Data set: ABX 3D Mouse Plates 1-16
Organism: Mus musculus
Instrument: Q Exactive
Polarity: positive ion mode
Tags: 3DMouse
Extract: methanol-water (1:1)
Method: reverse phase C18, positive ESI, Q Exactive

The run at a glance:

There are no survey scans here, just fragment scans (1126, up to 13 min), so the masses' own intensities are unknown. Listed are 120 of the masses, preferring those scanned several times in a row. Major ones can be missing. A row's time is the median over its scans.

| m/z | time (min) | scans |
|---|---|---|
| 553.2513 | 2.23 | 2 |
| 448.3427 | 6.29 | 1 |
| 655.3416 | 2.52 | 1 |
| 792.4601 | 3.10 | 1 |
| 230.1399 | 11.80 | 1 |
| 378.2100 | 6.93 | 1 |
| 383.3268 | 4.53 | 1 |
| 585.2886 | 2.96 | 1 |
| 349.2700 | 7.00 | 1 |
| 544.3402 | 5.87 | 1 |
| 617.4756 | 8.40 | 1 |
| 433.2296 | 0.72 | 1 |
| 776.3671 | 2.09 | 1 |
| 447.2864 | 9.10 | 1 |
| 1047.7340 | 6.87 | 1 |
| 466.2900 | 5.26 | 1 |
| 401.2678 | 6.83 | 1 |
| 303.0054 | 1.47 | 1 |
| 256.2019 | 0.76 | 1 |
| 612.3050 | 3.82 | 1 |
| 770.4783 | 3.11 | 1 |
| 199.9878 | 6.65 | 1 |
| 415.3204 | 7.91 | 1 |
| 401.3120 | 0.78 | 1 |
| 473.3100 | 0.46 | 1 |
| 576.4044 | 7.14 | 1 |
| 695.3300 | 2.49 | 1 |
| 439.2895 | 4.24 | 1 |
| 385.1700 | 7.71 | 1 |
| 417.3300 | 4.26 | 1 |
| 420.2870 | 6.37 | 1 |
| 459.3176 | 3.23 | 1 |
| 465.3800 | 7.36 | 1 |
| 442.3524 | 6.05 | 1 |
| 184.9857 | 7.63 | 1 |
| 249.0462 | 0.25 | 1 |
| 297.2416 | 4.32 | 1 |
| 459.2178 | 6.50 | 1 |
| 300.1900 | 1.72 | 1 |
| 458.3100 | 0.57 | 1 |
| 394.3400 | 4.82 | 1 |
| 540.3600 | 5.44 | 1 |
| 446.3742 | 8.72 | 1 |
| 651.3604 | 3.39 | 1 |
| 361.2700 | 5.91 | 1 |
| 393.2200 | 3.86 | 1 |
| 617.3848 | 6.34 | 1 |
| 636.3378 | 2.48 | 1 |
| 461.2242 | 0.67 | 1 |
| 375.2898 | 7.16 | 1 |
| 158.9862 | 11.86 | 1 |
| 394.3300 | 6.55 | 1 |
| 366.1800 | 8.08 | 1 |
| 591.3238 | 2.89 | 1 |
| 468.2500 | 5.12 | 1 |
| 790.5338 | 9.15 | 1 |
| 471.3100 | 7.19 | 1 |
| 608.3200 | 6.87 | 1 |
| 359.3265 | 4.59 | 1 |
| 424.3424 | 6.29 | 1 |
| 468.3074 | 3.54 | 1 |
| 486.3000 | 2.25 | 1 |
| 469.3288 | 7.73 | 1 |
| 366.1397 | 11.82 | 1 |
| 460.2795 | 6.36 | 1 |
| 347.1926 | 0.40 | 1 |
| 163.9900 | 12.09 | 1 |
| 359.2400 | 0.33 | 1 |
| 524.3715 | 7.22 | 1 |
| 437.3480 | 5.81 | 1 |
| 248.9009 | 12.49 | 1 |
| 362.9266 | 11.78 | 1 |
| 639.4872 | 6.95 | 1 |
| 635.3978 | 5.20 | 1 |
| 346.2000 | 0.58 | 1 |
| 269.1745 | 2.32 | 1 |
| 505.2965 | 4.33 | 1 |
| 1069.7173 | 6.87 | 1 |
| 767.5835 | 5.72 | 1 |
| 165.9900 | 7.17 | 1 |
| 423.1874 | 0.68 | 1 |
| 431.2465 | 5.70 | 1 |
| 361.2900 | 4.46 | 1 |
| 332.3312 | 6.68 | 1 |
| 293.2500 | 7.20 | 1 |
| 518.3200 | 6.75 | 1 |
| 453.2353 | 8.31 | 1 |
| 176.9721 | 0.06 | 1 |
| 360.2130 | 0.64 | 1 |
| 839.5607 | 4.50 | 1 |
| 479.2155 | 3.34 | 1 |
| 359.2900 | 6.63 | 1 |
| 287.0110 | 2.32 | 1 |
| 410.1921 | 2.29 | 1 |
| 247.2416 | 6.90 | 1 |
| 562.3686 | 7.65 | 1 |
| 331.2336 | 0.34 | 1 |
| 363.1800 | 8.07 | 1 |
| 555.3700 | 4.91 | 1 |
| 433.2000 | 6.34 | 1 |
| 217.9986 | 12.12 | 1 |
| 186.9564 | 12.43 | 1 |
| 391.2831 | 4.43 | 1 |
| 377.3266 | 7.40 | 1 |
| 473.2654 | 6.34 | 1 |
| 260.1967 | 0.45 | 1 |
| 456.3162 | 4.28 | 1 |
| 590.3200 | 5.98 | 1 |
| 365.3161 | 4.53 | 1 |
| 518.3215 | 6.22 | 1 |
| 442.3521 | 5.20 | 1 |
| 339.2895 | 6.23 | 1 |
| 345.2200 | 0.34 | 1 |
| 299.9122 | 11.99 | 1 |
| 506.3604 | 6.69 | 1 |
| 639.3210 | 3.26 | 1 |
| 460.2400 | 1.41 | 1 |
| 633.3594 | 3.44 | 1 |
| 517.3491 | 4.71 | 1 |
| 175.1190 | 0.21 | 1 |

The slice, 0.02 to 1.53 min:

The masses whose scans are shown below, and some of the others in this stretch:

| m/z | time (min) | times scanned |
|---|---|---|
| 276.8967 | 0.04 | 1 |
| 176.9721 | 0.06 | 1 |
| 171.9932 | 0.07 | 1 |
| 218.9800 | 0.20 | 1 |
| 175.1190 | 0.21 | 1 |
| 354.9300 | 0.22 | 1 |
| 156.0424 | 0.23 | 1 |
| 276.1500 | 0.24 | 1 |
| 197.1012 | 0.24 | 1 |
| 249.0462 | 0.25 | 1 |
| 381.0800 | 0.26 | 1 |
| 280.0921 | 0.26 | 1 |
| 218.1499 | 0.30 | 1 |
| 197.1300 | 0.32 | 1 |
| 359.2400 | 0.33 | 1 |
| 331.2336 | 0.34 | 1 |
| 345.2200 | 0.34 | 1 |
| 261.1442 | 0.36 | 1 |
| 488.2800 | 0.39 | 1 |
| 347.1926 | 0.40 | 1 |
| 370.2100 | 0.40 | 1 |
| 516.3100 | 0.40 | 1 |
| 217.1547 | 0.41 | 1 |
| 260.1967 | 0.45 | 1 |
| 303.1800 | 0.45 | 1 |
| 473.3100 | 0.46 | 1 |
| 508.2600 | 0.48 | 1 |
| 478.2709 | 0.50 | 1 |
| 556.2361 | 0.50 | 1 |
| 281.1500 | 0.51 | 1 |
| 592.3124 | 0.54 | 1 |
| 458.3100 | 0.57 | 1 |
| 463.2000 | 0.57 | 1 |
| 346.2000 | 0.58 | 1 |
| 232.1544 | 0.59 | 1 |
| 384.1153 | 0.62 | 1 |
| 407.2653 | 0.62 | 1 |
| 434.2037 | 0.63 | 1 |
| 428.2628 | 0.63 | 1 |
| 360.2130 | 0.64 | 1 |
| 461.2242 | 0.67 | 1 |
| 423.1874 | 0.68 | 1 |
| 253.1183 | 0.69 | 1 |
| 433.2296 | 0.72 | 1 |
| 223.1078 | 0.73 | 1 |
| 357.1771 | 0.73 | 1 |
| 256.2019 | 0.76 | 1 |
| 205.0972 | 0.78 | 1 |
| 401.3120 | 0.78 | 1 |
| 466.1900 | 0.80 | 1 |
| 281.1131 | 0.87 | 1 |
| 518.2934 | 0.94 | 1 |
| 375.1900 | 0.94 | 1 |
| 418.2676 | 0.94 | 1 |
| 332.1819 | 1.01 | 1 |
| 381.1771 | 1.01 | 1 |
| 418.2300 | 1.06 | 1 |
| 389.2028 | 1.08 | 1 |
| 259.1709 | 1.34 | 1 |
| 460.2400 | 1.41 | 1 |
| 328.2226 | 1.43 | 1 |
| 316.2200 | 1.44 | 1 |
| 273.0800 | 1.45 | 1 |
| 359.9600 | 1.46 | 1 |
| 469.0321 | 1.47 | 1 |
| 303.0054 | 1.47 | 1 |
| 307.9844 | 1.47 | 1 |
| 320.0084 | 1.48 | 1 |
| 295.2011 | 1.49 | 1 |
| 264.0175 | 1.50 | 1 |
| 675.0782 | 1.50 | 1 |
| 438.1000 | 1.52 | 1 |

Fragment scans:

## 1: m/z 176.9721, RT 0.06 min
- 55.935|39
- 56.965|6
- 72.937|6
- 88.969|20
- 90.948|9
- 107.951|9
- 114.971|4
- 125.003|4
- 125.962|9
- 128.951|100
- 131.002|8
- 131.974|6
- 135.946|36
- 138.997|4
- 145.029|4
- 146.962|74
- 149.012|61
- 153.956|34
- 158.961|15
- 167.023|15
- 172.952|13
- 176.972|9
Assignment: Reads as inorganic or metal-containing ion.

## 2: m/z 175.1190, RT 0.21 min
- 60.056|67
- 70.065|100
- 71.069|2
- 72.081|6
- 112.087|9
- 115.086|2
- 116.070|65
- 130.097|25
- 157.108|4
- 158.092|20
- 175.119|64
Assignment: Level 2: Arginine | C6H14N4O2 | [M+H]+ | N=C(N)NCCCC(N)C(=O)O.
Peaks:
  175.119: C6H15N4O2+ precursor
  158.092: C6H12N3O2+
  157.108: C6H13N4O+
  130.097: C5H12N3O+
  116.070: C5H10NO2+ (*CCCC(N)C(=O)O)
  115.086: C5H11N2O+
  112.087: C5H10N3+
  72.081: C4H10N+
  70.065: C4H8N+

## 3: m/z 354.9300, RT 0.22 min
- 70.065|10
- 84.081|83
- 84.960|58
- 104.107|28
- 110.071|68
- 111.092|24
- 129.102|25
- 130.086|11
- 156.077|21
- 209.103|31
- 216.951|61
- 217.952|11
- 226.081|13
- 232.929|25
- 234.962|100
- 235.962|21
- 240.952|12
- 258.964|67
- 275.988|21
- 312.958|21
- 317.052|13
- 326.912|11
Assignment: Reads as metal adduct ion.

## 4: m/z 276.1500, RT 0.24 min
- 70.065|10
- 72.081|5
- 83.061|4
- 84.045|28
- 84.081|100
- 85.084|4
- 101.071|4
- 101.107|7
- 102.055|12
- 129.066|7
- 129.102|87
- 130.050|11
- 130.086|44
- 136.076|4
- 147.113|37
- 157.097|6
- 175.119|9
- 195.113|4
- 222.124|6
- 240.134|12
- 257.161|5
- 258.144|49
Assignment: Fragments with one fitting formula: 157.097 C7H13N2O2+, 147.113 C6H15N2O2+, 129.102 C6H13N2O+, 129.066 C5H9N2O2+, 101.107 C5H13N2+, 84.081 C5H10N+, 72.081 C4H10N+, 70.065 C4H8N+. No formula scored well. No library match.

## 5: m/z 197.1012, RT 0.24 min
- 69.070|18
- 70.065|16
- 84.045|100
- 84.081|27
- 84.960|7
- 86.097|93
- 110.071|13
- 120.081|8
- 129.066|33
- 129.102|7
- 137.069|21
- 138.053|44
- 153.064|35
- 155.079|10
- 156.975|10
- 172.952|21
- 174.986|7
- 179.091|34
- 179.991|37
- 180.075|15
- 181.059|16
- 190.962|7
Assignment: Appears at about the same time as scan 2, and together they fit one molecule, C6H14N4O2, as [M+H]+ there and [M+Na]+ here. Likely Arginine, NC(N)=NCCCC(N)C(=O)O (C6H14N4O2, [M+Na]+). Likely class: Carboxylic acids and derivatives.
Possible structures for C6H14N4O2 [M+Na]+ (probability):
  0.87 Arginine, NC(N)=NCCCC(N)C(=O)O
  0.13 none of these
Peaks:
  180.075: C6H11N3NaO2+
  179.091: C6H12N4NaO+
  155.079: C5H12N2NaO2+
  153.064: C5H10N2NaO2+
  138.053: C5H9NNaO2+
  137.069: C5H10N2NaO+
  129.102: C6H13N2O+
  129.066: C5H9N2O2+
  110.071: C5H8N3+
  86.097: C5H12N+
  84.081: C5H10N+
  84.045: C4H6NO+
  70.065: C4H8N+

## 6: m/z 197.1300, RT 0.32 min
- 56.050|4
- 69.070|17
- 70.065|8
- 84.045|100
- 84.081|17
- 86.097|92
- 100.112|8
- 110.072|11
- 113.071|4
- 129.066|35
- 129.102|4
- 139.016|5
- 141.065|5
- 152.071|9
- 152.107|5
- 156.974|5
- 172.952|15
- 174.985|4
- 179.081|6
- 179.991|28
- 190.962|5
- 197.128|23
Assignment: Fragments with one fitting formula: 152.071 C8H10NO2+, 129.066 C5H9N2O2+, 100.112 C6H14N+, 86.097 C5H12N+, 84.081 C5H10N+, 84.045 C4H6NO+, 70.065 C4H8N+, 69.070 C5H9+. No formula scored well. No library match.

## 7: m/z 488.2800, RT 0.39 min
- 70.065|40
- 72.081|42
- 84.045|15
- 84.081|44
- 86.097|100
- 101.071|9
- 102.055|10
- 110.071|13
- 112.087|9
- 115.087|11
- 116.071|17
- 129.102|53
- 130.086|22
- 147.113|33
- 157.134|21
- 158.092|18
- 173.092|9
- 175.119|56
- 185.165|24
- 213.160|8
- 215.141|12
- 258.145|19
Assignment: Fragments with one fitting formula: 173.092 C7H13N2O3+, 158.092 C6H12N3O2+, 157.134 C8H17N2O+, 147.113 C6H15N2O2+, 130.086 C6H12NO2+, 129.102 C6H13N2O+, 116.071 C5H10NO2+, 115.087 C5H11N2O+, 112.087 C5H10N3+, 110.071 C5H8N3+, 102.055 C4H8NO2+, 101.071 C4H9N2O+, 86.097 C5H12N+, 84.081 C5H10N+, 84.045 C4H6NO+, 72.081 C4H10N+, 70.065 C4H8N+. No formula scored well. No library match.

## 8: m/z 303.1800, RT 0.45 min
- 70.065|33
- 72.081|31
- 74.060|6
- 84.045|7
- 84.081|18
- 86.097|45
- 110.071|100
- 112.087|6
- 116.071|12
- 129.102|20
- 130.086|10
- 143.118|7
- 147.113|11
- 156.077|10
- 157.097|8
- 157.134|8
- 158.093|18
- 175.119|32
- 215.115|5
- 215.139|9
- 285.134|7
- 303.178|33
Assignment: Fragments with one fitting formula: 158.093 C6H12N3O2+, 157.134 C8H17N2O+, 157.097 C7H13N2O2+, 156.077 C6H10N3O2+, 147.113 C6H15N2O2+, 143.118 C7H15N2O+, 130.086 C6H12NO2+, 129.102 C6H13N2O+, 116.071 C5H10NO2+, 112.087 C5H10N3+, 110.071 C5H8N3+, 86.097 C5H12N+, 84.081 C5H10N+, 84.045 C4H6NO+, 74.060 C3H8NO+, 72.081 C4H10N+, 70.065 C4H8N+. Candidate ion formulas, none certain: C16H23N4O2+ 0.43. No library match.

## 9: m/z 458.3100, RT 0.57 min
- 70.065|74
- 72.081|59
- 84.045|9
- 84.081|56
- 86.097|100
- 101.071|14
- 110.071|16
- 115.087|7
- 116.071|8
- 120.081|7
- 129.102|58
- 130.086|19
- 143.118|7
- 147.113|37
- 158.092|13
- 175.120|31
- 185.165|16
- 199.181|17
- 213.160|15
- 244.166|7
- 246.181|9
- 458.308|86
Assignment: Likely formula C20H39N7O5 ([M+H]+, ion C20H40N7O5+). A better scan would help confirm this.
Peaks:
  458.308: C20H40N7O5+ precursor
  246.181: C11H24N3O3+
  244.166: C11H22N3O3+
  213.160: C11H21N2O2+
  199.181: C11H23N2O+
  185.165: C10H21N2O+
  175.120: C6H15N4O2+
  158.092: C6H12N3O2+
  147.113: C6H15N2O2+
  143.118: C7H15N2O+
  130.086: C6H12NO2+
  129.102: C6H13N2O+
  120.081: C8H10N+
  116.071: C5H10NO2+
  115.087: C5H11N2O+
  110.071: C5H8N3+
  101.071: C4H9N2O+
  86.097: C5H12N+
  84.081: C5H10N+
  84.045: C4H6NO+
  72.081: C4H10N+
  70.065: C4H8N+

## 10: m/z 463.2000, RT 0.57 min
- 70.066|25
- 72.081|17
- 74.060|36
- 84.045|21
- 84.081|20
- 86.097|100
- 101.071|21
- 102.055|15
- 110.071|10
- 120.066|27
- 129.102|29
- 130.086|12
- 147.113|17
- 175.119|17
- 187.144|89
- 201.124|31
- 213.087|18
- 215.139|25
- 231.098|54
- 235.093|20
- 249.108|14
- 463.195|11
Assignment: Fragments with one fitting formula: 147.113 C6H15N2O2+, 130.086 C6H12NO2+, 129.102 C6H13N2O+, 120.066 C4H10NO3+, 110.071 C5H8N3+, 102.055 C4H8NO2+, 101.071 C4H9N2O+, 86.097 C5H12N+, 84.081 C5H10N+, 84.045 C4H6NO+, 74.060 C3H8NO+, 72.081 C4H10N+, 70.066 C4H8N+. No formula scored well. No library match.

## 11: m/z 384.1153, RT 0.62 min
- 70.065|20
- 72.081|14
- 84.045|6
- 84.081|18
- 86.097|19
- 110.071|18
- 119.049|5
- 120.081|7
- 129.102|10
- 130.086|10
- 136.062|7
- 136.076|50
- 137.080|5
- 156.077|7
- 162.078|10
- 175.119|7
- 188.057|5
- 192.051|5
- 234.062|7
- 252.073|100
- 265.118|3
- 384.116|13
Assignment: Likely S-N6-succinyladenosine, O=C(O)CC(Nc1ncnc2c1ncn2C1OC(CO)C(O)C1O)C(=O)O (C14H17N5O8, [M+H]+).
Possible structures for C14H17N5O8 [M+H]+ (probability):
  0.77 S-N6-succinyladenosine, O=C(O)CC(Nc1ncnc2c1ncn2C1OC(CO)C(O)C1O)C(=O)O
  0.23 none of these
Peaks:
  384.116: C14H18N5O8+ precursor
  252.073: C9H10N5O4+ (*n1cnc2c(NC(CC(=O)O)C(=O)O)ncnc21)
  234.062: C9H8N5O3+
  188.057: C8H6N5O+
  162.078: C7H8N5+
  156.077: C6H10N3O2+
  136.076: C8H10NO+
  136.062: C5H6N5+ protonated adenine
  130.086: C6H12NO2+
  129.102: C6H13N2O+
  120.081: C8H10N+
  119.049: C8H7O+
  110.071: C5H8N3+
  86.097: C5H12N+
  84.081: C5H10N+
  84.045: C4H6NO+
  72.081: C4H10N+
  70.065: C4H8N+

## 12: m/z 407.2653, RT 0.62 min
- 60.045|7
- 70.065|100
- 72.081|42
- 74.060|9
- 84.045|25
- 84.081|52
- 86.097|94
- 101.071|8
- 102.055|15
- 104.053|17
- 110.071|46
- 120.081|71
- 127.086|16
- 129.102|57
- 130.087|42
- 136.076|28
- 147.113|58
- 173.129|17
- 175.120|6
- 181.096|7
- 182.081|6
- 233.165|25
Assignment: Likely formula C21H34N4O4 ([M+H]+, ion C21H35N4O4+). Likely class: Polypeptides.
Possible structures for C21H34N4O4 [M+H]+ (probability):
  0.19 phenylalanylleucyllysine, CC(C)CC(NC(=O)C(N)Cc1ccccc1)C(=O)NC(CCCCN)C(=O)O
  0.13 FIK, CCC(C)C(NC(=O)C(N)Cc1ccccc1)C(=O)NC(CCCCN)C(=O)O
  0.03 leucylphenylalanyllysine, CC(C)CC(N)C(=O)NC(Cc1ccccc1)C(=O)NC(CCCCN)C(=O)O
  0.65 none of these
Peaks:
  233.165: C14H21N2O+
  182.081: C9H12NO3+
  181.096: C9H13N2O2+
  175.120: C6H15N4O2+
  173.129: C8H17N2O2+
  147.113: C6H15N2O2+
  136.076: C8H10NO+
  130.087: C6H12NO2+
  129.102: C6H13N2O+
  127.086: C6H11N2O+
  120.081: C8H10N+
  110.071: C5H8N3+
  102.055: C4H8NO2+
  101.071: C4H9N2O+
  86.097: C5H12N+
  84.081: C5H10N+
  84.045: C4H6NO+
  74.060: C3H8NO+
  72.081: C4H10N+
  70.065: C4H8N+
  60.045: C2H6NO+

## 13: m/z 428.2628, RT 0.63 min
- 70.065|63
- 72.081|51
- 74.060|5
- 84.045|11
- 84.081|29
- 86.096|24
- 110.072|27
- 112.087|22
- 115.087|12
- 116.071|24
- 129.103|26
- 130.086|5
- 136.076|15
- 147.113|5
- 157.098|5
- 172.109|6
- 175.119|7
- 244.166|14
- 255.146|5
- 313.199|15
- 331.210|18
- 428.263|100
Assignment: Likely formula C18H33N7O5 ([M+H]+, ion C18H34N7O5+).
Possible structures for C18H33N7O5 [M+H]+ (probability):
  0.10 CC(C)C(N)C(=O)NCC(=O)NC(CCCNC(=N)N)C(=O)N1CCCC1C(=O)O (in silico)
  0.90 none of these
Peaks:
  428.263: C18H34N7O5+ precursor
  331.210: C13H27N6O4+
  313.199: C13H25N6O3+
  255.146: C11H19N4O3+
  244.166: C11H22N3O3+
  175.119: C6H15N4O2+
  172.109: C7H14N3O2+
  157.098: C7H13N2O2+
  147.113: C6H15N2O2+
  136.076: C8H10NO+
  130.086: C6H12NO2+
  129.103: C6H13N2O+
  116.071: C5H10NO2+
  115.087: C5H11N2O+
  112.087: C5H10N3+
  110.072: C5H8N3+
  86.096: C5H12N+
  84.081: C5H10N+
  84.045: C4H6NO+
  74.060: C3H8NO+
  72.081: C4H10N+
  70.065: C4H8N+

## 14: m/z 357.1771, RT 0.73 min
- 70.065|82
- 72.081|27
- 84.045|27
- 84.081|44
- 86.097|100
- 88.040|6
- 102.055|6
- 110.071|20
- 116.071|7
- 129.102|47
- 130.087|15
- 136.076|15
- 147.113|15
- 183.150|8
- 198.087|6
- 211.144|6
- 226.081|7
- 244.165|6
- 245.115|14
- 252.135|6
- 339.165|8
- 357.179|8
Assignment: Tentative composition C15H25N4O6+.
Peaks:
  357.179: C15H25N4O6+ precursor
  252.135: C12H18N3O3+
  211.144: C11H19N2O2+
  198.087: C8H12N3O3+
  183.150: C10H19N2O+
  147.113: C6H15N2O2+
  136.076: C8H10NO+
  130.087: C6H12NO2+
  129.102: C6H13N2O+
  116.071: C5H10NO2+
  110.071: C5H8N3+
  102.055: C4H8NO2+
  88.040: C3H6NO2+
  86.097: C5H12N+
  84.081: C5H10N+
  84.045: C4H6NO+
  72.081: C4H10N+
  70.065: C4H8N+

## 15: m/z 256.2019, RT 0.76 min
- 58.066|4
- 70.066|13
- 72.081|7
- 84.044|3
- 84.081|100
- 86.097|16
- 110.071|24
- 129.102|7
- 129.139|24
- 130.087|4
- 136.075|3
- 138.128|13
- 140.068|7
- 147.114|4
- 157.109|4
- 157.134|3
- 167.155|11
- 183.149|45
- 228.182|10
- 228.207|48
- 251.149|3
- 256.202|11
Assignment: Tentative composition C13H26N3O2+.
Peaks:
  256.202: C13H26N3O2+ precursor
  228.207: C12H26N3O+
  183.149: C10H19N2O+
  167.155: C10H19N2+
  138.128: C9H16N+
  129.139: C7H17N2+
  129.102: C6H13N2O+
  110.071: C5H8N3+
  86.097: C5H12N+
  84.081: C5H10N+
  72.081: C4H10N+
  70.066: C4H8N+
  58.066: C3H8N+

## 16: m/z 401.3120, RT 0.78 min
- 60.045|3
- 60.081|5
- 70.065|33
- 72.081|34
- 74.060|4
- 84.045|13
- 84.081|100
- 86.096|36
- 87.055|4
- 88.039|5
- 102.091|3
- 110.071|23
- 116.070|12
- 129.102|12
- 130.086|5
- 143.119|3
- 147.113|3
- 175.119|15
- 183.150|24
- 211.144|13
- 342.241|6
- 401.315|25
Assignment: Tentative composition C20H41N4O4+.
Peaks:
  401.315: C20H41N4O4+ precursor
  211.144: C11H19N2O2+
  175.119: C6H15N4O2+
  130.086: C6H12NO2+
  129.102: C6H13N2O+
  116.070: C5H10NO2+
  110.071: C5H8N3+
  88.039: C3H6NO2+
  87.055: C3H7N2O+
  86.096: C5H12N+
  84.081: C5H10N+
  84.045: C4H6NO+
  72.081: C4H10N+
  70.065: C4H8N+
  60.081: C3H10N+

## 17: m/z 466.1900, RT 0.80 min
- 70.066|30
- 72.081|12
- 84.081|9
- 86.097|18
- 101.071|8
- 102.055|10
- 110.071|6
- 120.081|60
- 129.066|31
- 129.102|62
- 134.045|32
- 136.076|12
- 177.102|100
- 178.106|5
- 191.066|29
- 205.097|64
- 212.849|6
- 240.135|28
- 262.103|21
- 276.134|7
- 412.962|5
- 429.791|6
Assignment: Fragments with one fitting formula: 136.076 C8H10NO+, 129.102 C6H13N2O+, 129.066 C5H9N2O2+, 120.081 C8H10N+, 110.071 C5H8N3+, 102.055 C4H8NO2+, 101.071 C4H9N2O+, 86.097 C5H12N+, 84.081 C5H10N+, 72.081 C4H10N+, 70.066 C4H8N+. No formula scored well. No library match.

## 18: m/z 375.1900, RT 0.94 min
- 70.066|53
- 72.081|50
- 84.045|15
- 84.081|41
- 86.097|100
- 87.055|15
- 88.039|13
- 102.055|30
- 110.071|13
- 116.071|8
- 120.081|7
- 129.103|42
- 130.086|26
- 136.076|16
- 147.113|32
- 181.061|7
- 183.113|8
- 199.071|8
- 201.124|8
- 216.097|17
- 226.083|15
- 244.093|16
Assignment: Fragments with one fitting formula: 147.113 C6H15N2O2+, 136.076 C8H10NO+, 130.086 C6H12NO2+, 129.103 C6H13N2O+, 120.081 C8H10N+, 116.071 C5H10NO2+, 110.071 C5H8N3+, 102.055 C4H8NO2+, 88.039 C3H6NO2+, 87.055 C3H7N2O+, 86.097 C5H12N+, 84.081 C5H10N+, 84.045 C4H6NO+, 72.081 C4H10N+, 70.066 C4H8N+. No formula scored well. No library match.

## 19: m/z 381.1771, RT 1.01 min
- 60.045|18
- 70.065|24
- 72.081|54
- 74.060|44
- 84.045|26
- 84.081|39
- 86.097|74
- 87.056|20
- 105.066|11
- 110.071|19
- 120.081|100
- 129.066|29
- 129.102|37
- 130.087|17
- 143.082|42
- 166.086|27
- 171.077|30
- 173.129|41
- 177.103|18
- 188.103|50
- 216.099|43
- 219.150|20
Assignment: Likely formula C17H24N4O6 ([M+H]+, ion C17H25N4O6+). A better scan would help confirm this.
Peaks:
  219.150: C13H19N2O+
  216.099: C8H14N3O4+
  188.103: C7H14N3O3+
  177.103: C10H13N2O+
  173.129: C8H17N2O2+
  171.077: C7H11N2O3+
  166.086: C9H12NO2+
  143.082: C6H11N2O2+
  130.087: C6H12NO2+
  129.102: C6H13N2O+
  129.066: C5H9N2O2+
  120.081: C8H10N+
  110.071: C5H8N3+
  105.066: C3H9N2O2+
  87.056: C3H7N2O+
  86.097: C5H12N+
  84.081: C5H10N+
  84.045: C4H6NO+
  74.060: C3H8NO+
  72.081: C4H10N+
  70.065: C4H8N+
  60.045: C2H6NO+

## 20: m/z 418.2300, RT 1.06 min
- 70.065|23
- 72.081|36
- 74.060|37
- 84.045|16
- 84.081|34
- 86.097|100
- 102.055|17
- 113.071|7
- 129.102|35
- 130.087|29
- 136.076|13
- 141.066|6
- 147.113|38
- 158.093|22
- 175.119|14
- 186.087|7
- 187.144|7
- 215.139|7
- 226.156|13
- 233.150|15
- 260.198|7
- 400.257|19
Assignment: Fragments with one fitting formula: 158.093 C6H12N3O2+, 147.113 C6H15N2O2+, 136.076 C8H10NO+, 130.087 C6H12NO2+, 129.102 C6H13N2O+, 113.071 C5H9N2O+, 102.055 C4H8NO2+, 86.097 C5H12N+, 84.081 C5H10N+, 84.045 C4H6NO+, 74.060 C3H8NO+, 72.081 C4H10N+, 70.065 C4H8N+. Candidate ion formulas, none certain: C17H32N5O7+ 0.11. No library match.

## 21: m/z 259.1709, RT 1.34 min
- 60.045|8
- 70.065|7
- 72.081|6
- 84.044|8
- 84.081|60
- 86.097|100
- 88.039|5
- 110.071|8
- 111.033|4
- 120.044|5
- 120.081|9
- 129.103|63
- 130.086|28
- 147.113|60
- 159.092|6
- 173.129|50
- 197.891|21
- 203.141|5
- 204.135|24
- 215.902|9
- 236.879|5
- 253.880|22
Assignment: Fragments with one fitting formula: 110.071 C5H8N3+. No formula scored well. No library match.

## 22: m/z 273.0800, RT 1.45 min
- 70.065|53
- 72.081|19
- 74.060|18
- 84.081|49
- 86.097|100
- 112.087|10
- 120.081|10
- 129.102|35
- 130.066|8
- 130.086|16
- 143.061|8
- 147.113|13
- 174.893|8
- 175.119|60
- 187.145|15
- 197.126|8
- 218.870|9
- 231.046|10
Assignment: Fragments with one fitting formula: 143.061 C9H7N2+, 130.066 C9H8N+, 120.081 C8H10N+, 72.081 C4H10N+, 70.065 C4H8N+. No formula scored well. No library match.

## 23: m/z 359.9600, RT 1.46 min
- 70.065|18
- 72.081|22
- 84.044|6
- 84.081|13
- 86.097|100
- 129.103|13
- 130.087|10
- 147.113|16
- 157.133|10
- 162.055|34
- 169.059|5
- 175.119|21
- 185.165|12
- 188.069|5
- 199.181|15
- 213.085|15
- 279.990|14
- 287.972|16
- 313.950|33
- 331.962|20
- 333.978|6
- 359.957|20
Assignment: Fragments with one fitting formula: 147.113 C6H15N2O2+, 130.087 C6H12NO2+, 129.103 C6H13N2O+, 86.097 C5H12N+, 84.081 C5H10N+, 84.044 C4H6NO+, 72.081 C4H10N+, 70.065 C4H8N+. No formula scored well. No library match.

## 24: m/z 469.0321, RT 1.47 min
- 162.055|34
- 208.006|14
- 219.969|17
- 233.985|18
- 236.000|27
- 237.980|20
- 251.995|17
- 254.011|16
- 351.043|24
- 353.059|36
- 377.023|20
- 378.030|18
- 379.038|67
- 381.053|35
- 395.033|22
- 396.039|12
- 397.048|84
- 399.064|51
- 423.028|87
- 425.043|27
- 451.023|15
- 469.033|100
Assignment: Losses from the precursor: H2O to 451.023, CO2 to 425.043, CH2O2 to 423.028, C2H2O3 to 395.033. Candidate ion formulas, none certain: C15H12F3N2O12+ 0.18; C18H11F2N2O11+ 0.17; C21H13N2O9S+ 0.14. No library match.

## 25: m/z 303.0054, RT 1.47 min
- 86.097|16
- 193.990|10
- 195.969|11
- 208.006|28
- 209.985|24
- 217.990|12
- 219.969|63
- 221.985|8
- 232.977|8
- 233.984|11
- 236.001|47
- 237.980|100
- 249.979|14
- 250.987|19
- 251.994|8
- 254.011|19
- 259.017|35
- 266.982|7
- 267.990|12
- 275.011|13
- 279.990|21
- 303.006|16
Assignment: Reads as iron adduct ion (FeC12H11N2O4+).

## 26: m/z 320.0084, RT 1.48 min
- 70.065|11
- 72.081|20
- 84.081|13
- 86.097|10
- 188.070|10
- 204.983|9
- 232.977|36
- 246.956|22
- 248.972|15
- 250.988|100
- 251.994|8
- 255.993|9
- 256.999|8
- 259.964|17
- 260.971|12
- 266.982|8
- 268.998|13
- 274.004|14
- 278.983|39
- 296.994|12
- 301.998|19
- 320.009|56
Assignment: Losses from the precursor: H2O to 301.998, CH2O2 to 274.004. Candidate ion formulas, none certain: C12H12Cl2NO5+ 0.70. If right, neutral C12H11Cl2NO5, [M+H]+. Assuming C12H12Cl2NO5+: assigned ions: 301.998 C12H10Cl2NO4+, 278.983 C10H9Cl2O5+, 274.004 C11H10Cl2NO3+, 266.982 C9H9Cl2O5+, 260.971 C10H7Cl2O4+, 255.993 C11H8Cl2NO2+, 250.988 C9H9Cl2O4+, 248.972 C9H7Cl2O4+, 246.956 C9H5Cl2O4+, 232.977 C9H7Cl2O3+, 188.070 C11H10NO2+, 84.081 C5H10N+, 72.081 C4H10N+, 70.065 C4H8N+. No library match.

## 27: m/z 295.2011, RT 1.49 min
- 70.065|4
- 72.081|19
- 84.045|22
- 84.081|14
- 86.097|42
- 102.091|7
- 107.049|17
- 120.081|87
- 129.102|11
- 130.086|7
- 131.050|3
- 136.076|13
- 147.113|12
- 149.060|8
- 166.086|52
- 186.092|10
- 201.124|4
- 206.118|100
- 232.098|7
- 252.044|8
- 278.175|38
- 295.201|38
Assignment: Ion formula C16H27N2O3+; adduct and structure open. A better scan would help confirm this.
Peaks:
  295.201: C16H27N2O3+ precursor
  278.175: C16H24NO3+
  206.118: C12H16NO2+
  166.086: C9H12NO2+
  149.060: C9H9O2+
  147.113: C6H15N2O2+
  136.076: C8H10NO+
  130.086: C6H12NO2+
  129.102: C6H13N2O+
  120.081: C8H10N+
  107.049: C7H7O+
  102.091: C5H12NO+
  86.097: C5H12N+
  84.081: C5H10N+
  84.045: C4H6NO+
  72.081: C4H10N+
  70.065: C4H8N+

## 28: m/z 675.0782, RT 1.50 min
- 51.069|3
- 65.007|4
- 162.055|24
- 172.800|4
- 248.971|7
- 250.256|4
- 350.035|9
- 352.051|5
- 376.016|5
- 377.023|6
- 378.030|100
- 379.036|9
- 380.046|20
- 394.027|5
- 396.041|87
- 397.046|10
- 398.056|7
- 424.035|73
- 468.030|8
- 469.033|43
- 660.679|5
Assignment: Candidate ion formulas, none certain: C24H23N2O21+ 0.13. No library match.

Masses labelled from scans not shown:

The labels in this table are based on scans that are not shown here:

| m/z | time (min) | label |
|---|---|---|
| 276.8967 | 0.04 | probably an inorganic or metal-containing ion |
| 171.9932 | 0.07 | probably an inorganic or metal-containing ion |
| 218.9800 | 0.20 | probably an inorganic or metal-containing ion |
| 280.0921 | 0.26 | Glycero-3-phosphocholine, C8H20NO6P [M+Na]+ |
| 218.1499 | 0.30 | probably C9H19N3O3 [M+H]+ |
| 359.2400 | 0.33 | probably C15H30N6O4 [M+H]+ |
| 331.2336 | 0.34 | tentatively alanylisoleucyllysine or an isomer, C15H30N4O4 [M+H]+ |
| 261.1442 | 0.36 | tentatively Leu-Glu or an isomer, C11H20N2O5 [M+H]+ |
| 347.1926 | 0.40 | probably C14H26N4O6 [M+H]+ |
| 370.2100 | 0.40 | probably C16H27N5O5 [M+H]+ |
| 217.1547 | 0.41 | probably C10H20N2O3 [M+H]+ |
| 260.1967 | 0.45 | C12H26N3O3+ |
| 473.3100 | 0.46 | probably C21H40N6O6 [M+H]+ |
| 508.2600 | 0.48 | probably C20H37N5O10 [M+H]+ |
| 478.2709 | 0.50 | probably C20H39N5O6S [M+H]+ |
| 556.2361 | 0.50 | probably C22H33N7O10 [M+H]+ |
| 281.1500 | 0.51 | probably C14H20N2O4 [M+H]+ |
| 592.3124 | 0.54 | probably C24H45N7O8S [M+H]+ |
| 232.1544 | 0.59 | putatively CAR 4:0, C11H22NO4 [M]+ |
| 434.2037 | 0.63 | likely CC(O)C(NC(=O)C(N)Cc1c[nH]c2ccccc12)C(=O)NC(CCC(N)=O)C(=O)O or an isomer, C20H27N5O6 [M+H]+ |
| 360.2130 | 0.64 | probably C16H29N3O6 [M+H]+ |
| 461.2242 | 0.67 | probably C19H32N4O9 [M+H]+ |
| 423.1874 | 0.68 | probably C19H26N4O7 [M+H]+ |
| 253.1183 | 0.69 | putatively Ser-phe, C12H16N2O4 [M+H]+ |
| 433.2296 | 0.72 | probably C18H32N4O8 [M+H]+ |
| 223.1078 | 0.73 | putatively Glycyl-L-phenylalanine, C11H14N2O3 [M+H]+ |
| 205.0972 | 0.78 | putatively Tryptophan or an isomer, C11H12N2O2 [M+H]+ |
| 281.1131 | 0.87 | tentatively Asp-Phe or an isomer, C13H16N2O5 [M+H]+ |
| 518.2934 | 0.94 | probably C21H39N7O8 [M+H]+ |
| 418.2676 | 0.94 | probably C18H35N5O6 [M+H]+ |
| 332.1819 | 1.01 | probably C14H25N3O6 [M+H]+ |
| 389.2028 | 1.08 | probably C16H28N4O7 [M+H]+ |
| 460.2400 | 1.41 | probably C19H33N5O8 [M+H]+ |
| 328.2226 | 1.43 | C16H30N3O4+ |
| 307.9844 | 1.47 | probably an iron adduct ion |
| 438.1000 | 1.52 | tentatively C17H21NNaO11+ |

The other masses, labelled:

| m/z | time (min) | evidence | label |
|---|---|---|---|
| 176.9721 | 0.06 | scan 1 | probably an inorganic or metal-containing ion |
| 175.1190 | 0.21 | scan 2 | putatively Arginine, C6H14N4O2 [M+H]+ |
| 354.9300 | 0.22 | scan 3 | probably a metal adduct ion |
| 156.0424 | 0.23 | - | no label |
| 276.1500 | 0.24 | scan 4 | no label |
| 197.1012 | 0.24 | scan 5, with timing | probably [M+Na]+ of the molecule that gives 175.1190 (putatively Arginine) |
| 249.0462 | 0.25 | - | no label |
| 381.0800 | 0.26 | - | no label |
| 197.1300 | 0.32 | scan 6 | no label |
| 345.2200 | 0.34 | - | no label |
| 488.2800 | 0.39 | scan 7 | no label |
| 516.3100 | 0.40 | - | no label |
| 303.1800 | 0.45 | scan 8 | no label |
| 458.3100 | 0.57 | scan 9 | probably C20H39N7O5 [M+H]+ |
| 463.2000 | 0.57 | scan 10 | no label |
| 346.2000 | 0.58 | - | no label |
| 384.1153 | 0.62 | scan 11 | likely S-N6-succinyladenosine, C14H17N5O8 [M+H]+ |
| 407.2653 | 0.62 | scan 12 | probably C21H34N4O4 [M+H]+ |
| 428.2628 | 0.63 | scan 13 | probably C18H33N7O5 [M+H]+ |
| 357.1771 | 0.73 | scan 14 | tentatively C15H25N4O6+ |
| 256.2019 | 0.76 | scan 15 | tentatively C13H26N3O2+ |
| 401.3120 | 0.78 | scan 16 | tentatively C20H41N4O4+ |
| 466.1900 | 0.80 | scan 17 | no label |
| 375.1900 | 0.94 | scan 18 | no label |
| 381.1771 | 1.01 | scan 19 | probably C17H24N4O6 [M+H]+ |
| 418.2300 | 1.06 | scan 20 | no label |
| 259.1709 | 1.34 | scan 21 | no label |
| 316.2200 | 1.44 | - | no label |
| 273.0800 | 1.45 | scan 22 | no label |
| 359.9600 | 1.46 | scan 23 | no label |
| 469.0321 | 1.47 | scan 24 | no label |
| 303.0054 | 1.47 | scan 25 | probably an iron adduct ion |
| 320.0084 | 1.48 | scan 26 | no label |
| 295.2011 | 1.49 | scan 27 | probably C16H27N2O3+ |
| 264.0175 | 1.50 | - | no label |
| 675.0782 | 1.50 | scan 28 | no label |

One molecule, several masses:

- At 0.21 min, 2 masses probably come from one molecule, putatively Arginine (C6H14N4O2): 175.1190 [M+H]+ and 197.1012 [M+Na]+.